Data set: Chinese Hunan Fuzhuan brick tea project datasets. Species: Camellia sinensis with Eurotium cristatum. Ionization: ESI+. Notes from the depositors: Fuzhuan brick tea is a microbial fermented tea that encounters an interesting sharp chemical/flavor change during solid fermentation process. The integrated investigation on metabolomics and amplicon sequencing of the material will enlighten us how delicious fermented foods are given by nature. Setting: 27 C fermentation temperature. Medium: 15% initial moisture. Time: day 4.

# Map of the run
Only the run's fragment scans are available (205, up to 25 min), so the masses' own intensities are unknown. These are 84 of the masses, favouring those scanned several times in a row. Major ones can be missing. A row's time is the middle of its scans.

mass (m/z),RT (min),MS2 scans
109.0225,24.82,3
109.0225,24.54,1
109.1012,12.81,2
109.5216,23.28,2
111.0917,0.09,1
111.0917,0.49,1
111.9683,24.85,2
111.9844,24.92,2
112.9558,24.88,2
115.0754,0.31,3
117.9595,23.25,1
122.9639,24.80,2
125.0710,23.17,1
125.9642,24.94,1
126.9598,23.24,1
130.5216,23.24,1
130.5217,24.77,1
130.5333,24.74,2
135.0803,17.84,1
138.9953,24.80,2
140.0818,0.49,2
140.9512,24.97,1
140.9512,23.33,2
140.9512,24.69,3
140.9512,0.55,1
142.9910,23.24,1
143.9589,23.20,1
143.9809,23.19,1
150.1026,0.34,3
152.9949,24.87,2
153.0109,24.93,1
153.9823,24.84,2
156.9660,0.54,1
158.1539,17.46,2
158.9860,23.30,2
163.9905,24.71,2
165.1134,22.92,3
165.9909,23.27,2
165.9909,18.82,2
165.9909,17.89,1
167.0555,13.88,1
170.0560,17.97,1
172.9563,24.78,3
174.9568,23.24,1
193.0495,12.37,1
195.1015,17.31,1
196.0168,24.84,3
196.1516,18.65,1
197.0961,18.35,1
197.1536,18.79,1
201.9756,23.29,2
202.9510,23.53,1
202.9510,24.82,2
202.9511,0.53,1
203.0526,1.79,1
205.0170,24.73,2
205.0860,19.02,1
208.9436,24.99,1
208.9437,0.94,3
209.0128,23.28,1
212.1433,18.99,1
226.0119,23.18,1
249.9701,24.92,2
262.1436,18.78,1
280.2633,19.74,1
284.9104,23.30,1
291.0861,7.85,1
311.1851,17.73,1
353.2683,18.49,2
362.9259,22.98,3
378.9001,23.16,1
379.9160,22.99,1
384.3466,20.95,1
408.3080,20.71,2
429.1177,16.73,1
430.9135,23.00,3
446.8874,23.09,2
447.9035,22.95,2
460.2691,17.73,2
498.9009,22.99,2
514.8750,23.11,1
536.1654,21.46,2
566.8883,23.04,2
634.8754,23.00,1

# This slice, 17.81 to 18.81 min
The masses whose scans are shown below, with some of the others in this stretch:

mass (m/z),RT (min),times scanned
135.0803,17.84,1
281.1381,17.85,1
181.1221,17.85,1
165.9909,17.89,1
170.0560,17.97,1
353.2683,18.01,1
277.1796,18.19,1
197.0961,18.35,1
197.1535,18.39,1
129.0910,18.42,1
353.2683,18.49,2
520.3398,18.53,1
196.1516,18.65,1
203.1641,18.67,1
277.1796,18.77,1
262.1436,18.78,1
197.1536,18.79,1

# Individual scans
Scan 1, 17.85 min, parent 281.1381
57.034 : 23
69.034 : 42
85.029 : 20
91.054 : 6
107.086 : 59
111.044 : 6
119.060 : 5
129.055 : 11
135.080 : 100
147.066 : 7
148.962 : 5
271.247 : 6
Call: The ion is C15H21O5+. Confidence 1.00.
Fragment ions: m/z 57.034 C3H5O+; m/z 69.034 C4H5O+; m/z 85.029 C4H5O2+; m/z 91.054 C7H7+; m/z 107.086 C8H11+; m/z 111.044 C6H7O2+; m/z 129.055 C6H9O3+; m/z 135.080 C9H11O+; m/z 147.066 C6H11O4+
Candidates for C15H22O6 [M+H-H2O]+, with the chance of each: Cc1ccc(C2OC(CO)C(O)C(C(O)CO)O2)cc1C: 0.27; Cc1ccc(C2OCC(O)C(C(O)C(O)CO)O2)cc1C: 0.09; Cc1ccc(C2OCC(O)C(C(O)C(O)CO)O2)c(C)c1: 0.07; other: 0.57

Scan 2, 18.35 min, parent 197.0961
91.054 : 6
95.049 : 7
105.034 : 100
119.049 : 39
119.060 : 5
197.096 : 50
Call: C14H13O+; most likely C14H12O as [M+H]+. No structure assigned. Confidence 0.96. Likely class: Benzene and substituted derivatives.
Fragment ions: m/z 91.054 C7H7+; m/z 95.049 C6H7O+; m/z 105.034 C7H5O+; m/z 119.049 C8H7O+; m/z 197.096 C14H13O+ (precursor)
Candidates for C14H12O [M+H]+, with the chance of each: 4-Methylbenzophenone, Cc1ccc(C(=O)c2ccccc2)cc1: 0.49; (3-methylphenyl)-phenylmethanone, Cc1cccc(C(=O)c2ccccc2)c1: 0.05; (6-methylidenecyclohexa-2,4-dien-1-ylidene)-phenylmethanol, C=c1ccccc1=C(O)c1ccccc1: 0.03; other: 0.43

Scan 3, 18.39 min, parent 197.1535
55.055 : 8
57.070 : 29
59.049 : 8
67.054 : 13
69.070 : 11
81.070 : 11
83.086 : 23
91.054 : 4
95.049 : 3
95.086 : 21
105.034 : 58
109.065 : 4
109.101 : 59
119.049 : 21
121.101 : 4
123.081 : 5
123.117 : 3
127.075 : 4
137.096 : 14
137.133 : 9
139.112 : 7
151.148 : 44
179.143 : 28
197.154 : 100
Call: C12H21O2+; most likely C12H20O2 as [M+H]+. No structure assigned. Confidence 0.80.
Fragment ions: m/z 55.055 C4H7+; m/z 57.070 C4H9+; m/z 59.049 C3H7O+; m/z 67.054 C5H7+; m/z 69.070 C5H9+; m/z 81.070 C6H9+; m/z 83.086 C6H11+; m/z 91.054 C7H7+; m/z 95.049 C6H7O+; m/z 95.086 C7H11+; m/z 109.065 C7H9O+; m/z 109.101 C8H13+; m/z 121.101 C9H13+; m/z 123.081 C8H11O+; m/z 123.117 C9H15+; m/z 127.075 C7H11O2+; m/z 137.096 C9H13O+; m/z 137.133 C10H17+; m/z 139.112 C9H15O+; m/z 151.148 C11H19+; m/z 179.143 C12H19O+; m/z 197.154 C12H21O2+ (precursor)

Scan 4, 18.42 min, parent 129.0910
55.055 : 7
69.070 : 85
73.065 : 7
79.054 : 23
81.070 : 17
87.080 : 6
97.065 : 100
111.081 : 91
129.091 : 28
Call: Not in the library, but it fragments like 4-Methylcatechol (Cc1ccc(O)c(O)c1) offset by +4.0313 = +H4. Formula C7H12O2, [M+H]+. Probably four more hydrogens; the site is not known. Treat the relationship as a lead only.
Fragment ions: m/z 55.055 C4H7+; m/z 69.070 C5H9+; m/z 73.065 C4H9O+; m/z 79.054 C6H7+; m/z 81.070 C6H9+; m/z 87.080 C5H11O+; m/z 97.065 C6H9O+; m/z 111.081 C7H11O+; m/z 129.091 C7H13O2+ (precursor)

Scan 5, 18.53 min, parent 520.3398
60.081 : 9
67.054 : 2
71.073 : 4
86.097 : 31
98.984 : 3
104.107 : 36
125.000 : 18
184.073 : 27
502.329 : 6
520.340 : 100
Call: LPC 18:2, C26H50NO7P, [M+H]+; lysophosphatidylcholine by its class-specific fragments. The chain is known only by its carbons and double bonds.
Fragment ions: m/z 60.081 C3H10N+; m/z 67.054 C5H7+; m/z 86.097 C5H12N+; m/z 98.984 H4O4P+; m/z 104.107 C5H14NO+; m/z 125.000 C2H6O4P+; m/z 184.073 C5H15NO4P+; m/z 502.329 C26H49NO6P+; m/z 520.340 C26H51NO7P+ (precursor)

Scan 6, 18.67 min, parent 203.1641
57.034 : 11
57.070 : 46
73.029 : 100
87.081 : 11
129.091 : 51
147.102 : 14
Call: C11H23O3+; most likely C11H22O3 as [M+H]+. No structure assigned. Confidence 0.96.
Fragment ions: m/z 57.034 C3H5O+; m/z 57.070 C4H9+; m/z 73.029 C3H5O2+; m/z 87.081 C5H11O+; m/z 129.091 C7H13O2+; m/z 147.102 C7H15O3+
Candidates for C11H22O3 [M+H]+, with the chance of each: butyl 3-butoxypropanoate, CCCCOCCC(=O)OCCCC: 0.07; 2,3-dibutoxypropanal, CCCCOCC(C=O)OCCCC: 0.04; 1,1-dibutoxypropan-2-one, CCCCOC(OCCCC)C(C)=O: 0.04; 1,3-dibutoxypropan-2-one, CCCCOCC(=O)COCCCC (in silico): 0.04; other: 0.81

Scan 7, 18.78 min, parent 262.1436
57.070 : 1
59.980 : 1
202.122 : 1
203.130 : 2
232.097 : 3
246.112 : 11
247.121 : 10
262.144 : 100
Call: C15H20NO3+; most likely C15H19NO3 as [M+H]+. No structure assigned. Confidence 0.96. Likely class: Benzoxazoles.
Fragment ions: m/z 57.070 C4H9+; m/z 203.130 C13H17NO+•; m/z 232.097 C13H14NO3+; m/z 246.112 C14H16NO3+; m/z 247.121 C14H17NO3+•; m/z 262.144 C15H20NO3+ (precursor)

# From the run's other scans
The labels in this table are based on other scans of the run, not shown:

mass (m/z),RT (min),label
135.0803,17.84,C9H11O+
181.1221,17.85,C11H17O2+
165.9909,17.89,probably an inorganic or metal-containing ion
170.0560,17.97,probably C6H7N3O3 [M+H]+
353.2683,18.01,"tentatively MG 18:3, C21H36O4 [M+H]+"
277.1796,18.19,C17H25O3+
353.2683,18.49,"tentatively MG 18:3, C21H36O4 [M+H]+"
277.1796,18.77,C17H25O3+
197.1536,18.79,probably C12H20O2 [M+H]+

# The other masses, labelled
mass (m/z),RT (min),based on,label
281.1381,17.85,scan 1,C15H21O5+
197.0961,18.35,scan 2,probably C14H12O [M+H]+
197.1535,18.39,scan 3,probably C12H20O2 [M+H]+
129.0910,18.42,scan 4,probably C7H12O2 [M+H]+
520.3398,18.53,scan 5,"LPC 18:2, C26H50NO7P [M+H]+"
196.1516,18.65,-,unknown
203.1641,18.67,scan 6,probably C11H22O3 [M+H]+
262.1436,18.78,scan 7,probably C15H19NO3 [M+H]+